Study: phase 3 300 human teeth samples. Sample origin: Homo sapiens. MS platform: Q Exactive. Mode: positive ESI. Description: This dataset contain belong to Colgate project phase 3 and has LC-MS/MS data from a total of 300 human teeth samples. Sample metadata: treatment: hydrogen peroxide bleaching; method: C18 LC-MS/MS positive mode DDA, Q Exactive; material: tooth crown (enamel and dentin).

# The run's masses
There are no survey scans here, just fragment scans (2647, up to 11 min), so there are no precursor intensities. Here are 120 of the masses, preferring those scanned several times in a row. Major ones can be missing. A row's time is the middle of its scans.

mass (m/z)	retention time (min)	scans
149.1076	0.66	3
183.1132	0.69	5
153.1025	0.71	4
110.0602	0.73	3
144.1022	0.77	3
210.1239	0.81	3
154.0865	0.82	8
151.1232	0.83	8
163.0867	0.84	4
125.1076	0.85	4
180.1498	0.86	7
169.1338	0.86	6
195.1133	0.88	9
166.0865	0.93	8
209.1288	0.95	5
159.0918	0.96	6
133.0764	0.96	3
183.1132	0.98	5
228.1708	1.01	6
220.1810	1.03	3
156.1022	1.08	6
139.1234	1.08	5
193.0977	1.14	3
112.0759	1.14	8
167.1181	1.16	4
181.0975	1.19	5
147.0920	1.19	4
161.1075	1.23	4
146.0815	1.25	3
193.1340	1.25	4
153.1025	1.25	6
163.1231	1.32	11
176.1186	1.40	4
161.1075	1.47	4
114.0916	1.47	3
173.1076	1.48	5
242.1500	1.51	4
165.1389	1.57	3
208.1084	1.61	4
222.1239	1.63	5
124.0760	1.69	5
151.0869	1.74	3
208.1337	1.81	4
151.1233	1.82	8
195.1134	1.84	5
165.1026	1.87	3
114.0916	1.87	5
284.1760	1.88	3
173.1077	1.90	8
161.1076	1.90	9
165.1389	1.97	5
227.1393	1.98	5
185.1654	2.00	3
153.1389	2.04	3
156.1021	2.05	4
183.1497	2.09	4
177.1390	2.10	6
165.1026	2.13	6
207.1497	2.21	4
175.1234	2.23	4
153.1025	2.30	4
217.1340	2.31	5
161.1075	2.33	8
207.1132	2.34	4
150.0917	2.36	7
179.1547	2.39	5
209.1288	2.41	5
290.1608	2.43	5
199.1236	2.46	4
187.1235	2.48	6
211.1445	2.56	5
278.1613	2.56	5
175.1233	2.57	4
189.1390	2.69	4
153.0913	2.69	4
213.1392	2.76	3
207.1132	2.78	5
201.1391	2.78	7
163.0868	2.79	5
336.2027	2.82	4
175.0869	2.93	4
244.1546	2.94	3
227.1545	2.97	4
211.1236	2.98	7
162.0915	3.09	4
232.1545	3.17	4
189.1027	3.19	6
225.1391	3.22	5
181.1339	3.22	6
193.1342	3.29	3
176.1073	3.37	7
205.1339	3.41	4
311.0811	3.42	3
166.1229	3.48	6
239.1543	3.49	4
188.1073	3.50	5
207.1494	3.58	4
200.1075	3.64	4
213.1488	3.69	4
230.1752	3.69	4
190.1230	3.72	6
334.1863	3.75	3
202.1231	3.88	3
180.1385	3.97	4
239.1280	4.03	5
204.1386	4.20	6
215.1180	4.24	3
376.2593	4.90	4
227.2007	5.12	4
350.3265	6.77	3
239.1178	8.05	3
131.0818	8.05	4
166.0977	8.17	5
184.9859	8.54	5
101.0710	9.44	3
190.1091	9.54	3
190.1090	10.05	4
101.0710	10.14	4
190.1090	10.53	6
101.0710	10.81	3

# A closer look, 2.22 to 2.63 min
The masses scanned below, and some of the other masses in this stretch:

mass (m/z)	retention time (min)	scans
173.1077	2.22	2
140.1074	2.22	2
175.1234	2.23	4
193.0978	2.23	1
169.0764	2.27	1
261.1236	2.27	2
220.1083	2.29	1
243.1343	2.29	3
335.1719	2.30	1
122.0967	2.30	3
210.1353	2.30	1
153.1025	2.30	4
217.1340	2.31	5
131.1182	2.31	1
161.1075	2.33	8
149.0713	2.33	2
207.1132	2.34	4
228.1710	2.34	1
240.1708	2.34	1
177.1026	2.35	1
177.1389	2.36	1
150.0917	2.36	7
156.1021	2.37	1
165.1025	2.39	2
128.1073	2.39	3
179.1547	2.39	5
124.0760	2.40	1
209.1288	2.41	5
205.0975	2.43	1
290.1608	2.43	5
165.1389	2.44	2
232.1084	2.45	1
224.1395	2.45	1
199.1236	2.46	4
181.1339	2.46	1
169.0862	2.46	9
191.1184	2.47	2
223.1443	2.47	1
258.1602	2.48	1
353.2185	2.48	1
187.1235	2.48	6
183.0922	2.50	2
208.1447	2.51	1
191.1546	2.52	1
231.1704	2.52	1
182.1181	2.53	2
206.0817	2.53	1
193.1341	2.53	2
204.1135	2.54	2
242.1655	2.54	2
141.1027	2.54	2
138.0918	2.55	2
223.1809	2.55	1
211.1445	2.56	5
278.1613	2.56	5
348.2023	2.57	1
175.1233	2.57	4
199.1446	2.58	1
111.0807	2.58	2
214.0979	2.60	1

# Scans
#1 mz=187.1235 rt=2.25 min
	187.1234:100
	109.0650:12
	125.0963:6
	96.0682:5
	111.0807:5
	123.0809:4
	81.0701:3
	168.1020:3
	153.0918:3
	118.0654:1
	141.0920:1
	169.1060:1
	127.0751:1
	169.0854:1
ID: Tentative composition C12H15N2+. This ion alone may not settle the call.

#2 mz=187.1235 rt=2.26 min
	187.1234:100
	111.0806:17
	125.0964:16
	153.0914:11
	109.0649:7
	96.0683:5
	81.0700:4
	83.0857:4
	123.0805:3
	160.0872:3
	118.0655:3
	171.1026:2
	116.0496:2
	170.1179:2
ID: Tentative composition C12H15N2+. This ion alone may not settle the call.

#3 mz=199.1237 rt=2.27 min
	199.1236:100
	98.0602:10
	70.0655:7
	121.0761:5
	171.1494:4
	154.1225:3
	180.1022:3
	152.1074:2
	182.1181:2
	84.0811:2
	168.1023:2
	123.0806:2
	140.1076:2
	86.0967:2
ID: Tentative composition C13H15N2+. This ion alone may not settle the call.

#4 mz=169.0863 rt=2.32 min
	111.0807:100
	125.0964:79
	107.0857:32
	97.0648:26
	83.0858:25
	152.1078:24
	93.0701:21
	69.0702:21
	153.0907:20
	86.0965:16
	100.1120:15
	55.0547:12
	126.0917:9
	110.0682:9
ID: Precursor loses CO2 to 125.0964, C3H2O3 to 83.0858. Fragments with one fitting formula: 125.0964 C8H13O+, 111.0807 C7H11O+, 107.0857 C8H11+, 97.0648 C6H9O+, 93.0701 C7H9+, 83.0858 C6H11+, 69.0702 C5H9+, 55.0547 C4H7+.

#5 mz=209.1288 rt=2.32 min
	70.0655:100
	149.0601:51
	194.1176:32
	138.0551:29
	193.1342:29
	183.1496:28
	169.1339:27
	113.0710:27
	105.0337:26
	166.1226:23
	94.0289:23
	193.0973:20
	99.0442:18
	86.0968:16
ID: Ion formula C11H17N2O2+; adduct and structure open. This scan alone may not settle the call.
Peak formulas, by exact mass:
  m/z 193.0973 C10H13N2O2+ loss of CH4
  m/z 166.1226 C10H16NO+ loss of HNCO
  m/z 149.0601 C9H9O2+ loss of C2H8N2
  m/z 138.0551 C7H8NO2+ loss of C4H9N
  m/z 113.0710 C5H9N2O+ loss of C6H8O
  m/z 105.0337 C7H5O+ loss of C4H12N2O
  m/z 99.0442 C5H7O2+ loss of C6H10N2
  m/z 94.0289 C5H4NO+ loss of C6H13NO
  m/z 86.0968 C5H12N+ loss of C6H5NO2
  m/z 70.0655 C4H8N+ loss of C7H9NO2

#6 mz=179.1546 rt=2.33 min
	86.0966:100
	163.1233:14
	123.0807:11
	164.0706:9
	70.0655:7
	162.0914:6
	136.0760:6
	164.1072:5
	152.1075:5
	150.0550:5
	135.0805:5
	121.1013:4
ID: Ion formula C11H19N2+; adduct and structure open. This scan alone may not settle the call.
Peak formulas, by exact mass:
  m/z 163.1233 C10H15N2+ loss of CH4
  m/z 121.1013 C9H13+ loss of C2H6N2
  m/z 86.0966 C5H12N+ loss of C6H7N
  m/z 70.0655 C4H8N+ loss of C7H11N

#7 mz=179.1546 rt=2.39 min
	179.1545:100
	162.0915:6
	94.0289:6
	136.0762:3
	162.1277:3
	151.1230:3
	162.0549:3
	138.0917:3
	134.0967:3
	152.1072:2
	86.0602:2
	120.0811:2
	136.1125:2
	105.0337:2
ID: Tentative composition C11H19N2+.

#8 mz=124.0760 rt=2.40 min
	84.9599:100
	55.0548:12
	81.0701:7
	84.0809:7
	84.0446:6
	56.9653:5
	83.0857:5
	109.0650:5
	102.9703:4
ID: Tentative composition C7H10NO+. This scan alone may not settle the call. Much of the strong signal is not assigned to this ion.

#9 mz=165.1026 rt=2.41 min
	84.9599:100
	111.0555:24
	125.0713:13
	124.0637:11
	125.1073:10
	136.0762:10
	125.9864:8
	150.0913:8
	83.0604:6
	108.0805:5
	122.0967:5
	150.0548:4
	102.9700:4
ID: Ion formula C9H13N2O+; adduct and structure open. This scan alone may not settle the call. Much of the strong signal is not assigned to this ion.

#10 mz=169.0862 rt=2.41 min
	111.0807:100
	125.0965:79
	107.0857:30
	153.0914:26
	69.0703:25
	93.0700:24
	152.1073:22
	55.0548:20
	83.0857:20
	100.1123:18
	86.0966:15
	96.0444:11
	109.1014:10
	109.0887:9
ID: Precursor loses CO2 to 125.0965, C3H2O3 to 83.0857. Fragments with one fitting formula: 125.0965 C8H13O+, 111.0807 C7H11O+, 109.1014 C8H13+, 107.0857 C8H11+, 96.0444 C5H6NO+, 93.0700 C7H9+, 83.0857 C6H11+, 69.0703 C5H9+, 55.0548 C4H7+.

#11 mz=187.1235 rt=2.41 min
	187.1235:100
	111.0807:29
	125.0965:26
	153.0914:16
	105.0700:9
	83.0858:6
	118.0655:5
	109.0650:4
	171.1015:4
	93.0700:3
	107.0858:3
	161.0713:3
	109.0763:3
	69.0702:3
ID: Tentative composition C12H15N2+.

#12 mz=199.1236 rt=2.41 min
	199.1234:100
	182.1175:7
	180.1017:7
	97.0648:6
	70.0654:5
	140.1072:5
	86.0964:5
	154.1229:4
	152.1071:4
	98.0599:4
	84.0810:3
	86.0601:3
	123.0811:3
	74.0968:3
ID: Tentative composition C13H15N2+. This ion alone may not settle the call.

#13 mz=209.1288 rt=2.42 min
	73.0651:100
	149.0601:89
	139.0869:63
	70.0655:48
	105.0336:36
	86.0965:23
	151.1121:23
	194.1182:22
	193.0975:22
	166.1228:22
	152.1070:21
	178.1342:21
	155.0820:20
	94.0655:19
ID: Tentative composition C11H17N2O2+. This scan alone may not settle the call.
Peak formulas, by exact mass:
  m/z 193.0975 C10H13N2O2+ loss of CH4
  m/z 166.1228 C10H16NO+ loss of HNCO
  m/z 155.0820 C7H11N2O2+ loss of C4H6
  m/z 152.1070 C9H14NO+ loss of C2H3NO
  m/z 151.1121 C10H15O+ loss of CH2N2O
  m/z 149.0601 C9H9O2+ loss of C2H8N2
  m/z 139.0869 C7H11N2O+ loss of C4H6O
  m/z 105.0336 C7H5O+ loss of C4H12N2O
  m/z 94.0655 C6H8N+ loss of C5H9NO2
  m/z 86.0965 C5H12N+ loss of C6H5NO2
  m/z 73.0651 C4H9O+ loss of C7H8N2O
  m/z 70.0655 C4H8N+ loss of C7H9NO2

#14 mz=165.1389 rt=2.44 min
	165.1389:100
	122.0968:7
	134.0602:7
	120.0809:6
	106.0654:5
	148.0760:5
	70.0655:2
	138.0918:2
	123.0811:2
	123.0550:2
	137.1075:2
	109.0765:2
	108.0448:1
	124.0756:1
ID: Tentative composition C10H17N2+.
Peak formulas, by exact mass:
  m/z 165.1389 C10H17N2+ (precursor)
  m/z 137.1075 C8H13N2+ loss of C2H4
  m/z 122.0968 C8H12N+ loss of C2H5N
  m/z 120.0809 C8H10N+ loss of C2H7N
  m/z 109.0765 C6H9N2+ loss of C4H8
  m/z 106.0654 C7H8N+ loss of C3H9N
  m/z 70.0655 C4H8N+ loss of C6H9N
Ranked candidates for C10H16N2 [M+H]+:
  C1=C(C2=NCCCC2)CCCN1: 11%
  something else: 89%

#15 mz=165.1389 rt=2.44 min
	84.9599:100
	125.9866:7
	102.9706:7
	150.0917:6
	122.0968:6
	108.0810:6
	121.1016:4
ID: Tentative composition C10H17N2+. This scan alone may not settle the call. Much of the strong signal is not assigned to this ion.

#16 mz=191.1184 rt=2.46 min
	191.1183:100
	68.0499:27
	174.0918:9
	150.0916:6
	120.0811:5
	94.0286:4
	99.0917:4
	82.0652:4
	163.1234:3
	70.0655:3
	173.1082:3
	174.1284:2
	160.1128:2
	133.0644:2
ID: Ion formula C11H15N2O+; adduct and structure open.
Peak formulas, by exact mass:
  m/z 191.1183 C11H15N2O+ (precursor)
  m/z 174.0918 C11H12NO+ loss of NH3
  m/z 173.1082 C11H13N2+ loss of H2O
  m/z 163.1234 C10H15N2+ loss of CO
  m/z 150.0916 C9H12NO+ loss of C2H3N
  m/z 133.0644 C9H9O+ loss of C2H6N2
  m/z 120.0811 C8H10N+ loss of C3H5NO
  m/z 99.0917 C5H11N2+ loss of C6H4O
  m/z 94.0286 C5H4NO+ loss of C6H11N
  m/z 82.0652 C5H8N+ loss of C6H7NO
  m/z 70.0655 C4H8N+ loss of C7H7NO
  m/z 68.0499 C4H6N+ loss of C7H9NO

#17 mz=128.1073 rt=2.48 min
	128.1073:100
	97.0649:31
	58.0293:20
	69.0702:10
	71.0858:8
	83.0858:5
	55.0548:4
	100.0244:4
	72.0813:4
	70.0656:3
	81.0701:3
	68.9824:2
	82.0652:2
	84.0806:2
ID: Ion formula C7H14NO+; adduct and structure open.
Peak formulas, by exact mass:
  m/z 128.1073 C7H14NO+ (precursor)
  m/z 97.0649 C6H9O+ loss of CH5N
  m/z 84.0806 C5H10N+ loss of C2H4O
  m/z 83.0858 C6H11+ loss of CH3NO
  m/z 82.0652 C5H8N+ loss of C2H6O
  m/z 81.0701 C6H9+ loss of CH5NO
  m/z 72.0813 C4H10N+ loss of C3H4O
  m/z 71.0858 C5H11+ loss of C2H3NO
  m/z 70.0656 C4H8N+ loss of C3H6O
  m/z 69.0702 C5H9+ loss of C2H5NO
  m/z 58.0293 C2H4NO+ loss of C5H10
  m/z 55.0548 C4H7+ loss of C3H7NO

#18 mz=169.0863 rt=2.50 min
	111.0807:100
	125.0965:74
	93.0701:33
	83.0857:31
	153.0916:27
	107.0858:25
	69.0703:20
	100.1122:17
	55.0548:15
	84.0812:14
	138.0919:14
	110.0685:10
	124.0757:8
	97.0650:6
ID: Precursor loses CO2 to 125.0965, C3H2O3 to 83.0857. Fragments with one fitting formula: 125.0965 C8H13O+, 124.0757 C7H10NO+, 111.0807 C7H11O+, 107.0858 C8H11+, 97.0650 C6H9O+, 93.0701 C7H9+, 83.0857 C6H11+, 69.0703 C5H9+, 55.0548 C4H7+.

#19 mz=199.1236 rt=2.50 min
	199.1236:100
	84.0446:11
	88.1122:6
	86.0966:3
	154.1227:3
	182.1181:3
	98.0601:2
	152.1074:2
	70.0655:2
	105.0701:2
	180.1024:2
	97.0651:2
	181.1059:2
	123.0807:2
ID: Fragments with one fitting formula: 105.0701 C8H9+.

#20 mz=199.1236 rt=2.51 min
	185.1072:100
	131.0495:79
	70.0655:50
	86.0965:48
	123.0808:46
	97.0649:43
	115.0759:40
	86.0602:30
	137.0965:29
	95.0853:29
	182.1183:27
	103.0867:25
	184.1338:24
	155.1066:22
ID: Tentative composition C13H15N2+. This ion alone may not settle the call. Much of the strong signal is not assigned to this ion.

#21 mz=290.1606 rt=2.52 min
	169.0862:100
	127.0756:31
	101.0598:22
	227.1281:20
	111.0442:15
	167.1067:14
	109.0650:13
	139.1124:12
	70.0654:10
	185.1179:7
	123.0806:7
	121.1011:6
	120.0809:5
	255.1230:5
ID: C13H24NO6+; most likely C13H20O6 as [M+NH4]+. No structure assigned.
Peak formulas, by exact mass:
  m/z 255.1230 C13H19O5+ loss of H2O + NH3
  m/z 227.1281 C12H19O4+ loss of CH5NO2
  m/z 185.1179 C10H17O3+ loss of C3H7NO3
  m/z 169.0862 C9H13O3+ loss of C4H11NO3
  m/z 167.1067 C10H15O2+ loss of C3H9NO4
  m/z 139.1124 C9H15O+ loss of C4H9NO5
  m/z 127.0756 C7H11O2+ loss of C6H13NO4
  m/z 123.0806 C8H11O+ loss of C5H13NO5
  m/z 121.1011 C9H13+ loss of C4H11NO6
  m/z 111.0442 C6H7O2+ loss of C7H17NO4
  m/z 109.0650 C7H9O+ loss of C6H15NO5
  m/z 101.0598 C5H9O2+ loss of C8H15NO4
Ranked candidates for C13H20O6 [M+NH4]+:
  6,8-dioxotridecanedioic acid, O=C(O)CCCCC(=O)CC(=O)CCCCC(=O)O: 5%
  CCC1CC(=O)OC(C)CC(=O)OC(C)CC(=O)O1: 3%
  CC(C)(CC(=O)CC(=O)CC(C)(C)C(=O)O)C(=O)O (in silico): 3%
  something else: 89%

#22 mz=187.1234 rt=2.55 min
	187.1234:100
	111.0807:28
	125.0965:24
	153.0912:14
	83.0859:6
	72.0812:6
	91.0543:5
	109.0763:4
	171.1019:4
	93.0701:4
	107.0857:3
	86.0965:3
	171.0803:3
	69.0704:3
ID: Tentative composition C12H15N2+. The call may need more than this one scan.

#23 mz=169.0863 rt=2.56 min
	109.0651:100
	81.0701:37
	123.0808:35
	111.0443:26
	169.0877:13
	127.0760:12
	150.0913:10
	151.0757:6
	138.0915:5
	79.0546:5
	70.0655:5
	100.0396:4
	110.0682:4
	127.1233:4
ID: Ion formula C9H13O3+; adduct and structure open.
Peak formulas, by exact mass:
  m/z 169.0877 C9H13O3+ (precursor)
  m/z 151.0757 C9H11O2+ loss of H2O
  m/z 127.0760 C7H11O2+ loss of C2H2O
  m/z 123.0808 C8H11O+ loss of CH2O2
  m/z 111.0443 C6H7O2+ loss of C3H6O
  m/z 109.0651 C7H9O+ loss of C2H4O2
  m/z 81.0701 C6H9+ loss of C3H4O3
  m/z 79.0546 C6H7+ loss of C3H6O3

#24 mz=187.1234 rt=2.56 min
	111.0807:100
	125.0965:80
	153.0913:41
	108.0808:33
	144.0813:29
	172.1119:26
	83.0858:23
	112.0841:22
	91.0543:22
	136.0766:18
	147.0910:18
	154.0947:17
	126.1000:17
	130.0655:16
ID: Tentative composition C12H15N2+. The call may need more than this one scan. Much of the strong signal is not assigned to this ion.

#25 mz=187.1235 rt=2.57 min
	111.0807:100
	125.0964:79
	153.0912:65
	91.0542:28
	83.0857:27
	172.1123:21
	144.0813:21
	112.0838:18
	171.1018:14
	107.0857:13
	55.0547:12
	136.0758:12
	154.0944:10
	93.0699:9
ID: Fragments with one fitting formula: 172.1123 C12H14N+, 144.0813 C10H10N+, 107.0857 C8H11+, 93.0699 C7H9+, 91.0542 C7H7+, 83.0857 C6H11+, 55.0547 C4H7+.

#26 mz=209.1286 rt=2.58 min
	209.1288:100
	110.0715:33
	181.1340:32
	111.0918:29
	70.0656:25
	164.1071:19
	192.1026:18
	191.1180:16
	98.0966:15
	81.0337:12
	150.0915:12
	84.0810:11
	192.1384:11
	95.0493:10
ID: Ion formula C11H17N2O2+; adduct and structure open.
Peak formulas, by exact mass:
  m/z 209.1288 C11H17N2O2+ (precursor)
  m/z 192.1026 C11H14NO2+ loss of NH3
  m/z 191.1180 C11H15N2O+ loss of H2O
  m/z 181.1340 C10H17N2O+ loss of CO
  m/z 164.1071 C10H14NO+ loss of CH3NO
  m/z 150.0915 C9H12NO+ loss of C2H5NO
  m/z 111.0918 C6H11N2+ loss of C5H6O2
  m/z 98.0966 C6H12N+ loss of C5H5NO2
  m/z 95.0493 C6H7O+ loss of C5H10N2O
  m/z 84.0810 C5H10N+ loss of C6H7NO2
  m/z 81.0337 C5H5O+ loss of C6H12N2O
  m/z 70.0656 C4H8N+ loss of C7H9NO2

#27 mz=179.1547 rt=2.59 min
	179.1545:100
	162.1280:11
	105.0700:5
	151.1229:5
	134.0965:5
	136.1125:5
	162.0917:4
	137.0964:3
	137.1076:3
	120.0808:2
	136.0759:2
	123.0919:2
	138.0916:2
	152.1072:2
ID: C11H19N2+; most likely C11H18N2 as [M+H]+. No structure assigned.
Peak formulas, by exact mass:
  m/z 179.1545 C11H19N2+ (precursor)
  m/z 162.1280 C11H16N+ loss of NH3
  m/z 151.1229 C9H15N2+ loss of C2H4
  m/z 137.1076 C8H13N2+ loss of C3H6
  m/z 136.1125 C9H14N+ loss of C2H5N
  m/z 134.0965 C9H12N+ loss of C2H7N
  m/z 123.0919 C7H11N2+ loss of C4H8
  m/z 120.0808 C8H10N+ loss of C3H9N
  m/z 105.0700 C8H9+ loss of C3H10N2

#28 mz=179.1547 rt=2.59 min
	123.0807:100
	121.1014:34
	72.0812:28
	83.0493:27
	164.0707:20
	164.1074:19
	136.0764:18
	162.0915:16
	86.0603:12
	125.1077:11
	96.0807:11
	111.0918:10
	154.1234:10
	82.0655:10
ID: Ion formula C11H19N2+; adduct and structure open. This scan alone may not settle the call. Much of the strong signal is not assigned to this ion.

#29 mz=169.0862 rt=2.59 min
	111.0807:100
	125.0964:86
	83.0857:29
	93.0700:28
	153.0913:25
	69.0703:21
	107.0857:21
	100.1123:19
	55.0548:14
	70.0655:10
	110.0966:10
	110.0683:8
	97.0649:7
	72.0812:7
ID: Precursor loses CO2 to 125.0964, C3H2O3 to 83.0857. Fragments with one fitting formula: 125.0964 C8H13O+, 111.0807 C7H11O+, 107.0857 C8H11+, 97.0649 C6H9O+, 93.0700 C7H9+, 83.0857 C6H11+, 69.0703 C5H9+, 55.0548 C4H7+.

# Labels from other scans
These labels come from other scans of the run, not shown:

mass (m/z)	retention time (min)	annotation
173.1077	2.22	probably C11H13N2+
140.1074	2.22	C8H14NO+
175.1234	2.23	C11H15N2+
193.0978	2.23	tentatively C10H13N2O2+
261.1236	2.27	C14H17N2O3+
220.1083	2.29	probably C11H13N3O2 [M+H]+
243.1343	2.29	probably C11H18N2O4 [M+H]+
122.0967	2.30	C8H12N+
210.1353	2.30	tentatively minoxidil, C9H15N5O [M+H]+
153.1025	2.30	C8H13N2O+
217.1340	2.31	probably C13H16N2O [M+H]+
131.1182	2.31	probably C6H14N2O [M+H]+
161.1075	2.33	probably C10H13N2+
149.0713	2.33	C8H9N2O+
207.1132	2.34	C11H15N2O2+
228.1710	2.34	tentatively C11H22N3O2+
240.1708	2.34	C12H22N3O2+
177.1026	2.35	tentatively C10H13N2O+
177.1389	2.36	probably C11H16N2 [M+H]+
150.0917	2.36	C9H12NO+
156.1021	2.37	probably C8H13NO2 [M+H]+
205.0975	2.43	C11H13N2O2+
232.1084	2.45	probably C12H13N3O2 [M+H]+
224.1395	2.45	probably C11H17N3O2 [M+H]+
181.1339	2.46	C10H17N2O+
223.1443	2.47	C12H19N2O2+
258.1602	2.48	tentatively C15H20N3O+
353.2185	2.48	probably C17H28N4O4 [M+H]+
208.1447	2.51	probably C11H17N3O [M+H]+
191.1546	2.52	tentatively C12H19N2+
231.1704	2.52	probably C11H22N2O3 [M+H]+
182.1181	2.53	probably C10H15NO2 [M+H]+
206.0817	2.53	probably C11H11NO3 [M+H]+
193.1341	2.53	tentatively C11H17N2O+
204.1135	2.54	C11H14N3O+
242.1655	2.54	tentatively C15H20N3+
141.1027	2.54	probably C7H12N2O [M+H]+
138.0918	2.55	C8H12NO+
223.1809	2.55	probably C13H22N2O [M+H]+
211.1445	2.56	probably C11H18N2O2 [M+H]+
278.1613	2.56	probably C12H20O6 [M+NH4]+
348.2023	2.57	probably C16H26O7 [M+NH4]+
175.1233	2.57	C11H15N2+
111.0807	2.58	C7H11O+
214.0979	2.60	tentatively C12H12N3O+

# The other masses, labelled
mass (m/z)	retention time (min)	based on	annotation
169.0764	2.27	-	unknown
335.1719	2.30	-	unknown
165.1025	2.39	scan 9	probably C9H13N2O+ (the spectrum may be mixed)
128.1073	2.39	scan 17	C7H14NO+
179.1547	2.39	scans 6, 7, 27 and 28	probably C11H18N2 [M+H]+
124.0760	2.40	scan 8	tentatively C7H10NO+ (the spectrum may be mixed)
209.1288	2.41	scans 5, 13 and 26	probably C11H17N2O2+
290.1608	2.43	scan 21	probably C13H20O6 [M+NH4]+
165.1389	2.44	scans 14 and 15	tentatively C10H17N2+
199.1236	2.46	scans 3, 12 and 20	tentatively C13H15N2+
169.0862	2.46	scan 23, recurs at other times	C9H13O3+ (perhaps background, or a peak's tail)
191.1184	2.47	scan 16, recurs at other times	C11H15N2O+ (perhaps background, or a peak's tail)
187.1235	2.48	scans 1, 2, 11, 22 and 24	tentatively C12H15N2+
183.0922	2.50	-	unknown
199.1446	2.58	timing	probably [M+NH4]+ of the molecule that gives 182.1181 (C10H15NO2)

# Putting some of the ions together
- At 2.53 min, 2 masses probably come from one molecule, C10H15NO2: 182.1181 [M+H]+ and 199.1446 [M+NH4]+.